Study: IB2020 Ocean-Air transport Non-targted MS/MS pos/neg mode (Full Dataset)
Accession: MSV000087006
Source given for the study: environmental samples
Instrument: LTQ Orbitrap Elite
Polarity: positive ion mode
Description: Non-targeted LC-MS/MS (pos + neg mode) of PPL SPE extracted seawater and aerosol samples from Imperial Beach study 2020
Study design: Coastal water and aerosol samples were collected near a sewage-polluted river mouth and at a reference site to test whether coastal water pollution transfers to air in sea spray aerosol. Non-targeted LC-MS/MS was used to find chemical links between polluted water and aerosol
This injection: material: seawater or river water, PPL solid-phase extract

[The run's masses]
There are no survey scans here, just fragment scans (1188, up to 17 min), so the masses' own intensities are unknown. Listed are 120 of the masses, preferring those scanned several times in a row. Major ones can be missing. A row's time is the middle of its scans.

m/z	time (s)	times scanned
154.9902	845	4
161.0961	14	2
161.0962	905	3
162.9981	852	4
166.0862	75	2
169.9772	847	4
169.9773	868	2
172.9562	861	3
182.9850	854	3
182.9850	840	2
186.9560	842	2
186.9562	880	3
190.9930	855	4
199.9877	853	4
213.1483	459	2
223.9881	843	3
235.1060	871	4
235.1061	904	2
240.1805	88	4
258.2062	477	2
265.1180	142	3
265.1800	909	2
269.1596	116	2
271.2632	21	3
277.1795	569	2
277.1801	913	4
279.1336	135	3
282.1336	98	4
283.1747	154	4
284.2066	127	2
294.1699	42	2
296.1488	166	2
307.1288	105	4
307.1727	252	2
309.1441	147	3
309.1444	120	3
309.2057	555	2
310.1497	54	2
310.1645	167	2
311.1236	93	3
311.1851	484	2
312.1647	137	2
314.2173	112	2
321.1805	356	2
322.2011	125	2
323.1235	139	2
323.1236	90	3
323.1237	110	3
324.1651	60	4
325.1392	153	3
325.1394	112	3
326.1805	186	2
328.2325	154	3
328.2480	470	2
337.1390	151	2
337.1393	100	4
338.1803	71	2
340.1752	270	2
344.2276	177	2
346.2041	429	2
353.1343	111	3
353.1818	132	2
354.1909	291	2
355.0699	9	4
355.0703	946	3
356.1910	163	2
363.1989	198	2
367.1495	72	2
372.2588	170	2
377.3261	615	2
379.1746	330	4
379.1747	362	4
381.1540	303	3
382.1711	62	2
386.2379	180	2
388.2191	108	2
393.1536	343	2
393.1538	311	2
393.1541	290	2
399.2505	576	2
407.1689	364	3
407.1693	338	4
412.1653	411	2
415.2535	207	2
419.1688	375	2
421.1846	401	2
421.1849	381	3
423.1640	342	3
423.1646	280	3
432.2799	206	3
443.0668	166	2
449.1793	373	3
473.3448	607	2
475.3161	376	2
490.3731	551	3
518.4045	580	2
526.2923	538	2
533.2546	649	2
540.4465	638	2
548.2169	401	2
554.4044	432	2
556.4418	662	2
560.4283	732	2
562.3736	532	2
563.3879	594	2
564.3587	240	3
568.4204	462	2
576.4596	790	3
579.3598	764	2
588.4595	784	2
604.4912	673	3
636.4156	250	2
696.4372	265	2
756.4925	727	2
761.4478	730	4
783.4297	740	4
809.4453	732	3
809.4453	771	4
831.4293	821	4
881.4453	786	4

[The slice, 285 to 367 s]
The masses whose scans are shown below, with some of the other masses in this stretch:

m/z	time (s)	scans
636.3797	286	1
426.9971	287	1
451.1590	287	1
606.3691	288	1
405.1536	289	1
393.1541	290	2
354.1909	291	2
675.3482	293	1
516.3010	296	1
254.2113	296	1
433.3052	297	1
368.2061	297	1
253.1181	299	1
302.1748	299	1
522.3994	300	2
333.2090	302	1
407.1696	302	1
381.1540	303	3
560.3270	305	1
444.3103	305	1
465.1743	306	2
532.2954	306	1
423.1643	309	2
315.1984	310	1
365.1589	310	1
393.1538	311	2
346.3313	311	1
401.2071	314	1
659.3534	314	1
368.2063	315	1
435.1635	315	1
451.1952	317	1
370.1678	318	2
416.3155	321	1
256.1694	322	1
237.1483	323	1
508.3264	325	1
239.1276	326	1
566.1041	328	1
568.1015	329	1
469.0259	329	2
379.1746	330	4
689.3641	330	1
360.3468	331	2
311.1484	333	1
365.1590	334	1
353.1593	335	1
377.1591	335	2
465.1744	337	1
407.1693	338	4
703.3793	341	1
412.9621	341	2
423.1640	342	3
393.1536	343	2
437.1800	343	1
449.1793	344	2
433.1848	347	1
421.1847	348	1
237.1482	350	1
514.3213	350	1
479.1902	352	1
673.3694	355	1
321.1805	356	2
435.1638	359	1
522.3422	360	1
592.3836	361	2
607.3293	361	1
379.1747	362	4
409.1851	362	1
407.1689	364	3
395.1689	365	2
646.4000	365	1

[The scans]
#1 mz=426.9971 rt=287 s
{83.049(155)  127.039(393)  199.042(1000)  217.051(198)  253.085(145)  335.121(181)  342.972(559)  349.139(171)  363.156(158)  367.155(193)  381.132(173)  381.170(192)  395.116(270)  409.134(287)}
Fragments with one fitting formula: 127.039 C6H7O3+, 83.049 C5H7O+.

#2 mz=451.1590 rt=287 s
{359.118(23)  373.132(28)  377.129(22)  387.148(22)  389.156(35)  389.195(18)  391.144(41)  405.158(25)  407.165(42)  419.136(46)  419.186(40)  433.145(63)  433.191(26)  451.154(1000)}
Unknown.

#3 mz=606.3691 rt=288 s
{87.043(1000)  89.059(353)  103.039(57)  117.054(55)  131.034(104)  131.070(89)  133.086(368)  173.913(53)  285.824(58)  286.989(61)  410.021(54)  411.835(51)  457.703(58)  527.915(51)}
C26H56NO14+; most likely C26H52O14 as [M+NH4]+. No structure assigned. (p = 0.95). Likely class: Carboxylic acids and derivatives.
Peak assignments:
  133.086 = C6H13O3+
  131.070 = C6H11O3+
  131.034 = C5H7O4+
  117.054 = C5H9O3+
  103.039 = C4H7O3+
  89.059 = C4H9O2+
  87.043 = C4H7O2+
Chance of each structure for C26H52O14 [M+NH4]+:
  CC(=O)OCCOCCOCCOCCOCCOCCOCCOCCOCCOCCOCCOCCO (in silico) 0.23
  something else 0.77

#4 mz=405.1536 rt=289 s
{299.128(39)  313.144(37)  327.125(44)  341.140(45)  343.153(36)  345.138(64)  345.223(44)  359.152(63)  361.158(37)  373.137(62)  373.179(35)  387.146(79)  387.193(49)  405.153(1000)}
Best ion formula, uncertain: C21H25O8+. This ion alone may not settle the call.

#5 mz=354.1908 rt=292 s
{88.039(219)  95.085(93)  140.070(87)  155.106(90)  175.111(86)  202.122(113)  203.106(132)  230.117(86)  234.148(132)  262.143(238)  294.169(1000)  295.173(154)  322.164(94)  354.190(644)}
C18H28NO6+; most likely C18H27NO6 as [M+H]+. No structure assigned. (p = 0.95).
Peak assignments:
  354.190 = C18H28NO6+ precursor
  322.164 = C17H24NO5+ (loss of CH4O)
  294.169 = C16H24NO4+ (loss of C2H4O2)
  262.143 = C15H20NO3+ (loss of C3H8O3)
  234.148 = C14H20NO2+ (loss of C4H8O4)
  203.106 = C13H15O2+ (loss of C5H13NO4)
  202.122 = C13H16NO+ (loss of C5H12O5)
  175.111 = C12H15O+ (loss of C6H13NO5)
  155.106 = C9H15O2+ (loss of C9H13NO4)
  140.070 = C7H10NO2+
  95.085 = C7H11+
  88.039 = C3H6NO2+
Chance of each structure for C18H27NO6 [M+H]+:
  COC(=O)CC1C(C(C)=CC=CC(C)C(=O)OC)CNC1C(=O)OC (in silico) 0.14
  something else 0.86

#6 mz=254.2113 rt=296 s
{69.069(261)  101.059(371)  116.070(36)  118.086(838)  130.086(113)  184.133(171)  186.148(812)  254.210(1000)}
The ion is C15H28NO2+. (p = 1.00).
Peak assignments:
  254.210 = C15H28NO2+ precursor
  186.148 = C10H20NO2+ (loss of C5H8)
  184.133 = C10H18NO2+ (loss of C5H10)
  130.086 = C6H12NO2+ (loss of C9H16)
  118.086 = C5H12NO2+ (loss of C10H16)
  116.070 = C5H10NO2+ (loss of C10H18)
  101.059 = C5H9O2+ (loss of C10H19N)
  69.069 = C5H9+ (loss of C10H19NO2)

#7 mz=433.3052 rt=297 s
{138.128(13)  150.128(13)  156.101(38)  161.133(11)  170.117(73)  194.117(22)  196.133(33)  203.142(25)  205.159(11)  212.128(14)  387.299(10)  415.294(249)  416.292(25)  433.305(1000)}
The ion is C25H41N2O4+. (p = 0.99).
Peak assignments:
  433.305 = C25H41N2O4+ precursor
  415.294 = C25H39N2O3+ (loss of H2O)
  212.128 = C11H18NO3+
  203.142 = C14H19O+
  196.133 = C11H18NO2+
  194.117 = C11H16NO2+
  170.117 = C9H16NO2+
  161.133 = C12H17+
  156.101 = C8H14NO2+
  150.128 = C10H16N+
  138.128 = C9H16N+

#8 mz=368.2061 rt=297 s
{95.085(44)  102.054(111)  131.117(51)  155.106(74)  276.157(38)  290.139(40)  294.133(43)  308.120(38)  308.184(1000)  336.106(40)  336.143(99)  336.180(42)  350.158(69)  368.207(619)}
C19H30NO6+; most likely C19H29NO6 as [M+H]+. No structure assigned. (p = 0.85).
Peak assignments:
  368.207 = C19H30NO6+ precursor
  336.180 = C18H26NO5+ (loss of CH4O)
  308.184 = C17H26NO4+ (loss of C2H4O2)
  294.133 = C15H20NO5+ (loss of C4H10O)
  155.106 = C9H15O2+
  102.054 = C4H8NO2+
  95.085 = C7H11+

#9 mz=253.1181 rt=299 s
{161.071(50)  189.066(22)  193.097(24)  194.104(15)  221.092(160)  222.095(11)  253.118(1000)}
C12H17N2O4+; most likely C12H16N2O4 as [M+H]+. No structure assigned. (p = 0.98).
Peak assignments:
  253.118 = C12H17N2O4+ precursor
  221.092 = C11H13N2O3+ (loss of CH4O)
  193.097 = C10H13N2O2+ (loss of C2H4O2)
  189.066 = C10H9N2O2+
  161.071 = C9H9N2O+ (loss of C3H8O3)
Chance of each structure for C12H16N2O4 [M+H]+:
  COC(=O)Nc1cc(C)c(NC(=O)OC)cc1C (in silico) 0.11
  methyl 3-[5-(3-methoxy-3-oxopropyl)pyrazin-2-yl]propanoate, COC(=O)CCc1cnc(CCC(=O)OC)cn1 0.07
  COC(=O)CCc1cnc(CCC(=O)OC)nc1 0.03
  something else 0.79

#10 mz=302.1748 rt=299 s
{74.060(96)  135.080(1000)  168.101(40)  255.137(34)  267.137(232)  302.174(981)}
The ion is C18H24NO3+. (p = 1.00).
Peak assignments:
  302.174 = C18H24NO3+ precursor
  267.137 = C18H19O2+ (loss of H2O + NH3)
  168.101 = C9H14NO2+ (loss of C9H10O)
  135.080 = C9H11O+ (loss of C9H13NO2)
  74.060 = C3H8NO+

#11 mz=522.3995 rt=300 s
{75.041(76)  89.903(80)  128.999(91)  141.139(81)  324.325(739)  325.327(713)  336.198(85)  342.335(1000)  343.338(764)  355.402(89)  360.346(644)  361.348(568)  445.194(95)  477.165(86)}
C27H56NO8+; most likely C27H55NO8 as [M+H]+. No structure assigned. A better scan would help confirm this. (p = 0.90).
Peak assignments:
  360.346 = C21H46NO3+ (loss of C6H10O5)
  342.335 = C21H44NO2+ (loss of C6H12O6)
  324.325 = C21H42NO+ (loss of C6H14O7)

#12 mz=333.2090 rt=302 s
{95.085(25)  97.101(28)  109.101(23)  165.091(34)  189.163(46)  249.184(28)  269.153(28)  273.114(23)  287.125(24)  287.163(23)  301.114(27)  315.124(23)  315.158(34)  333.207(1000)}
Fragments with one fitting formula: 109.101 C8H13+, 97.101 C7H13+, 95.085 C7H11+.

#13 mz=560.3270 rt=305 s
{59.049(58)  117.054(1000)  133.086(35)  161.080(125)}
C24H50NO13+; most likely C24H46O13 as [M+NH4]+. No structure assigned. (p = 0.97).
Peak assignments:
  161.080 = C7H13O4+
  117.054 = C5H9O3+
  59.049 = C3H7O+
Chance of each structure for C24H46O13 [M+NH4]+:
  CCOC(=O)CCOCCOCCOCCOCCOCCOCCOCCOCCOCC(=O)OC 0.39
  COC(=O)CCOCCOCCOCCOCCOCCOCCOCCOCCOCCC(=O)OC 0.05
  something else 0.56

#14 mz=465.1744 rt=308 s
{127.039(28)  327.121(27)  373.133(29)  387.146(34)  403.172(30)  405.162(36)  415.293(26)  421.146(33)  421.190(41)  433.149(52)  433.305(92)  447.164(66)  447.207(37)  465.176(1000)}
Best ion formula, uncertain: C23H29O10+. A better scan would help confirm this.

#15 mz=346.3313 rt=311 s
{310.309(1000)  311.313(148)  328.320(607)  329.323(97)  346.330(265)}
C20H44NO3+; most likely C20H43NO3 as [M+H]+. No structure assigned. (p = 0.99).
Peak assignments:
  346.330 = C20H44NO3+ precursor
  328.320 = C20H42NO2+ (loss of H2O)
  310.309 = C20H40NO+ (loss of 2 H2O)

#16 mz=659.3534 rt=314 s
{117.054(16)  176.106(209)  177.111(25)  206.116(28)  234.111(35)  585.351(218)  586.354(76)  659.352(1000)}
Losses from the precursor: C2H2O3 to 585.351. Fragments with one fitting formula: 117.054 C5H9O3+.

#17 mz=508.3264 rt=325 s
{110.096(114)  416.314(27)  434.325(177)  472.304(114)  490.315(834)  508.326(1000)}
The ion is C28H46NO7+. (p = 1.00).
Peak assignments:
  508.326 = C28H46NO7+ precursor
  490.315 = C28H44NO6+ (loss of H2O)
  472.304 = C28H42NO5+ (loss of 2 H2O)
  434.325 = C26H44NO4+ (loss of C2H2O3)
  110.096 = C7H12N+

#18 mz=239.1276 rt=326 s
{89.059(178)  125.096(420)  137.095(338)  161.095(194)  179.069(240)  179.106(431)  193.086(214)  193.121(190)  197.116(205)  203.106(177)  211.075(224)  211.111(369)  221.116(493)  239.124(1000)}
C13H19O4+; most likely C13H18O4 as [M+H]+. No structure assigned. (p = 0.98).
Peak assignments:
  221.116 = C13H17O3+ (loss of H2O)
  203.106 = C13H15O2+ (loss of 2 H2O)
  197.116 = C11H17O3+ (loss of C2H2O)
  193.121 = C12H17O2+ (loss of CH2O2)
  179.106 = C11H15O2+ (loss of C2H4O2)
  179.069 = C10H11O3+ (loss of C3H8O)
  161.095 = C11H13O+ (loss of C2H6O3)
  137.095 = C9H13O+ (loss of C4H6O3)
  125.096 = C8H13O+ (loss of C5H6O3)
  89.059 = C4H9O2+ (loss of C9H10O2)

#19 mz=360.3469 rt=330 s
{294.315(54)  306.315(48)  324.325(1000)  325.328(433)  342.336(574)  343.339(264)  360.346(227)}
C21H46NO3+; most likely C21H45NO3 as [M+H]+. No structure assigned. (p = 0.99).
Peak assignments:
  360.346 = C21H46NO3+ precursor
  342.336 = C21H44NO2+ (loss of H2O)
  324.325 = C21H42NO+ (loss of 2 H2O)
  306.315 = C21H40N+ (loss of 3 H2O)
  294.315 = C20H40N+

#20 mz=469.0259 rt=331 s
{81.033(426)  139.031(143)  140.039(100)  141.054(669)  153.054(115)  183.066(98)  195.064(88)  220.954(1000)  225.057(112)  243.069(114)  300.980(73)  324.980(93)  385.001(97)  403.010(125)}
Fragments with one fitting formula: 153.054 C8H9O3+, 141.054 C7H9O3+, 81.033 C5H5O+.

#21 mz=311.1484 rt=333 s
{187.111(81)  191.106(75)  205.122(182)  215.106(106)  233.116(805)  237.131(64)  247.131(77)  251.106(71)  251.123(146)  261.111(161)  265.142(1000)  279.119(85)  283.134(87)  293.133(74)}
C16H23O6+; most likely C16H22O6 as [M+H]+. No structure assigned. (p = 0.93).
Peak assignments:
  265.142 = C15H21O4+ (loss of CH2O2)
  261.111 = C15H17O4+
  233.116 = C14H17O3+ (loss of C2H6O3)
  215.106 = C14H15O2+
  205.122 = C13H17O2+ (loss of C3H6O4)
  191.106 = C12H15O2+ (loss of C4H8O4)
  187.111 = C13H15O+ (loss of C3H8O5)

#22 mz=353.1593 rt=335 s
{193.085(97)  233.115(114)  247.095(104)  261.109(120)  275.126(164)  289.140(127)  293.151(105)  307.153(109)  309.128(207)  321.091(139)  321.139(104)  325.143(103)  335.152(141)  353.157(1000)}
The ion is C18H25O7+.

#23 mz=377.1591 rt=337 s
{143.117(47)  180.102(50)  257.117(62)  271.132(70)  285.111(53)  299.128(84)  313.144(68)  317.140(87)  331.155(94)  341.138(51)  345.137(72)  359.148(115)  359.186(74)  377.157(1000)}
The ion is C20H25O7+. A better scan would help confirm this.

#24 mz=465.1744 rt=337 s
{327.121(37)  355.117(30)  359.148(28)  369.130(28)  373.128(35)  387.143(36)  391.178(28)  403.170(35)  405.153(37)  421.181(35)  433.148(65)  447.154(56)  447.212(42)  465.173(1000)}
Best ion formula, uncertain: C23H29O10+. (p = 0.60).
Peak assignments:
  465.173 = C23H29O10+ precursor
  433.148 = C22H25O9+ (loss of CH4O)
  405.153 = C21H25O8+ (loss of C2H4O2)
  387.143 = C21H23O7+ (loss of C2H6O3)
  373.128 = C20H21O7+ (loss of C3H8O3)
  359.148 = C20H23O6+ (loss of C3H6O4)
  355.117 = C20H19O6+
  327.121 = C19H19O5+ (loss of C4H10O5)

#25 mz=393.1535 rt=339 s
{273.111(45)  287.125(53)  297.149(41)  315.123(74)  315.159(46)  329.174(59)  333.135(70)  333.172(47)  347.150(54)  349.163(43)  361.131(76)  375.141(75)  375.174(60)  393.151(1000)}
Best ion formula, uncertain: C20H25O8+.

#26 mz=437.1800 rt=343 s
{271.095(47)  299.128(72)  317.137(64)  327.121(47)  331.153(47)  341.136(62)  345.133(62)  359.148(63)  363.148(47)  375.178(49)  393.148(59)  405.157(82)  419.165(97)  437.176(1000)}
Best ion formula, uncertain: C22H29O9+. (p = 0.80).
Peak assignments:
  437.176 = C22H29O9+ precursor
  375.178 = C21H27O6+ (loss of CH2O3)
  359.148 = C20H23O6+ (loss of C2H6O3)
  341.136 = C20H21O5+
  331.153 = C19H23O5+ (loss of C3H6O4)
  327.121 = C19H19O5+
  317.137 = C18H21O5+ (loss of C4H8O4)
  271.095 = C16H15O4+ (loss of C6H14O5)

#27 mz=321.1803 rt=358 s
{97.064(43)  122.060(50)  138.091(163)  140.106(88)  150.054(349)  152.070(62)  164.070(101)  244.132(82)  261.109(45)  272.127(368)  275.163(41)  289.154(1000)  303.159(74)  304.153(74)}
The ion is C17H25N2O4+. (p = 0.99).
Peak assignments:
  304.153 = C17H22NO4+ (loss of NH3)
  289.154 = C16H21N2O3+ (loss of CH4O)
  272.127 = C16H18NO3+
  244.132 = C15H18NO2+ (loss of C2H7NO2)
  164.070 = C9H10NO2+ (loss of C8H15NO2)
  152.070 = C8H10NO2+ (loss of C9H15NO2)
  150.054 = C8H8NO2+ (loss of C9H17NO2)
  140.106 = C8H14NO+ (loss of C9H11NO3)
  138.091 = C8H12NO+ (loss of C9H13NO3)
  122.060 = C7H8NO+ (loss of C10H17NO3)
  97.064 = C6H9O+

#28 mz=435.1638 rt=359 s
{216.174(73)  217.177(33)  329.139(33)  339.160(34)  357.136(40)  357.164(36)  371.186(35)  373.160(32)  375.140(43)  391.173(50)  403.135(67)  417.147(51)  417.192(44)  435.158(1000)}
Losses from the precursor: CH4O to 403.135, CO2 to 391.173, C2H4O2 to 375.140.

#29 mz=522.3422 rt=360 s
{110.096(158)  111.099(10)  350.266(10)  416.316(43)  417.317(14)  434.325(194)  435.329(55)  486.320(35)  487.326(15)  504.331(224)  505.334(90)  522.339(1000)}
Best ion formula, uncertain: C29H48NO7+. (p = 0.70).
Peak assignments:
  522.339 = C29H48NO7+ precursor
  504.331 = C29H46NO6+ (loss of H2O)
  486.320 = C29H44NO5+ (loss of 2 H2O)
  434.325 = C26H44NO4+ (loss of C3H4O3)
  416.316 = C26H42NO3+ (loss of C3H6O4)
  110.096 = C7H12N+

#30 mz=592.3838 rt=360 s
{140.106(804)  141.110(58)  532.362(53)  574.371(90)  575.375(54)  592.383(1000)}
The ion is C33H54NO8+. (p = 0.91).
Peak assignments:
  592.383 = C33H54NO8+ precursor
  574.371 = C33H52NO7+ (loss of H2O)
  532.362 = C31H50NO6+ (loss of C2H4O2)
  140.106 = C8H14NO+

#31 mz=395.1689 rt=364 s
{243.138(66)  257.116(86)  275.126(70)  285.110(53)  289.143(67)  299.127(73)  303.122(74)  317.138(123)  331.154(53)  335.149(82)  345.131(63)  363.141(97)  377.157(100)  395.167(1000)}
C20H27O8+; most likely C20H26O8 as [M+H]+. No structure assigned. (p = 0.95).
Peak assignments:
  395.167 = C20H27O8+ precursor
  377.157 = C20H25O7+ (loss of H2O)
  345.131 = C19H21O6+
  317.138 = C18H21O5+ (loss of C2H6O3)
  303.122 = C17H19O5+ (loss of C3H8O3)
  299.127 = C18H19O4+
  289.143 = C17H21O4+ (loss of C3H6O4)
  275.126 = C16H19O4+ (loss of C4H8O4)
  257.116 = C16H17O3+ (loss of C4H10O5)
  243.138 = C16H19O2+ (loss of C4H8O6)

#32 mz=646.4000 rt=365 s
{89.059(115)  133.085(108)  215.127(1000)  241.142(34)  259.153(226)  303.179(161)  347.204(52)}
C29H60NO14+; most likely C29H56O14 as [M+NH4]+. No structure assigned. (p = 0.99).
Peak assignments:
  347.204 = C17H31O7+
  303.179 = C15H27O6+
  259.153 = C13H23O5+
  215.127 = C11H19O4+
  133.085 = C6H13O3+
  89.059 = C4H9O2+
Chance of each structure for C29H56O14 [M+NH4]+:
  O=C(O)CCCCCCCC(=O)OCCOCCOCCOCCOCCOCCOCCOCCOCCOCCO (in silico) 0.16
  something else 0.84

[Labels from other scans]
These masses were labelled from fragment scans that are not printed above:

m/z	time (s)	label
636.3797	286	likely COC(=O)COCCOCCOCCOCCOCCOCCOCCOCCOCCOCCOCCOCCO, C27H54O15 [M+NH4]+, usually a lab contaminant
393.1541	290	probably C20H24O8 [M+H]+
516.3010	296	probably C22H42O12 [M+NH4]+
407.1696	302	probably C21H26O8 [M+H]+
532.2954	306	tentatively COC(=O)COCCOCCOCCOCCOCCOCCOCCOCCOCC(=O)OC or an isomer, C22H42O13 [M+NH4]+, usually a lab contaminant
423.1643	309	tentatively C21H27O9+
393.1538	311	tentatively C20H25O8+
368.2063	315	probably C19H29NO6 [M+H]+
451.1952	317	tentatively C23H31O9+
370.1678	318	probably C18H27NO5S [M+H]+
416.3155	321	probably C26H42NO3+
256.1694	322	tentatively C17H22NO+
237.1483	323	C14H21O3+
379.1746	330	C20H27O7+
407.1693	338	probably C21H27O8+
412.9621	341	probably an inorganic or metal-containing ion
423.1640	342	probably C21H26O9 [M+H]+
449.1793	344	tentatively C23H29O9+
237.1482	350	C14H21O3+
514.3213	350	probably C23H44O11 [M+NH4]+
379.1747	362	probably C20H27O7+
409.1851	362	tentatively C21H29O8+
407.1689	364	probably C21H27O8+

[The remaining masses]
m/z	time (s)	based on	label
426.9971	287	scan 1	unknown
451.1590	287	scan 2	unknown
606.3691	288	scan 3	probably C26H52O14 [M+NH4]+
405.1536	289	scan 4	tentatively C21H25O8+
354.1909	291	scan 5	probably C18H27NO6 [M+H]+
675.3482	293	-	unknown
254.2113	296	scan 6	C15H28NO2+
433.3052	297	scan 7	C25H41N2O4+
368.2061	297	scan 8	probably C19H29NO6 [M+H]+
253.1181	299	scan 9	probably C12H16N2O4 [M+H]+
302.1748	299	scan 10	C18H24NO3+
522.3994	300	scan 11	probably C27H55NO8 [M+H]+
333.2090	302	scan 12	unknown
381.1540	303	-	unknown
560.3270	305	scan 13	probably C24H46O13 [M+NH4]+
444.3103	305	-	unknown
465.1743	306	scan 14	tentatively C23H29O10+
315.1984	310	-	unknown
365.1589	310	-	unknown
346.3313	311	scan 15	probably C20H43NO3 [M+H]+
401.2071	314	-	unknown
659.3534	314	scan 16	unknown
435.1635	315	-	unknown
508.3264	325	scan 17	C28H46NO7+
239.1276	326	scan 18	probably C13H18O4 [M+H]+
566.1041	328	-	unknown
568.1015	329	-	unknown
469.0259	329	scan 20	unknown
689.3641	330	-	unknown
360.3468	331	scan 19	probably C21H45NO3 [M+H]+
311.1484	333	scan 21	probably C16H22O6 [M+H]+
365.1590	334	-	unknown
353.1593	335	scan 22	probably C18H25O7+
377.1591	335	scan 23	probably C20H25O7+
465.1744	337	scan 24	tentatively C23H29O10+
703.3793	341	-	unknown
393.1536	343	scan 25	tentatively C20H25O8+
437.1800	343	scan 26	tentatively C22H29O9+
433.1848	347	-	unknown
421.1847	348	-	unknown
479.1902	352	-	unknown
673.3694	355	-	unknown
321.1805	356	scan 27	C17H25N2O4+
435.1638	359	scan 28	unknown
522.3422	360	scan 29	tentatively C29H48NO7+
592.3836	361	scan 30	C33H54NO8+
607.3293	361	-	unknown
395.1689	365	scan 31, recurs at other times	probably C20H26O8 [M+H]+ (perhaps background, or a peak's tail)
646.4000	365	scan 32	probably C29H56O14 [M+NH4]+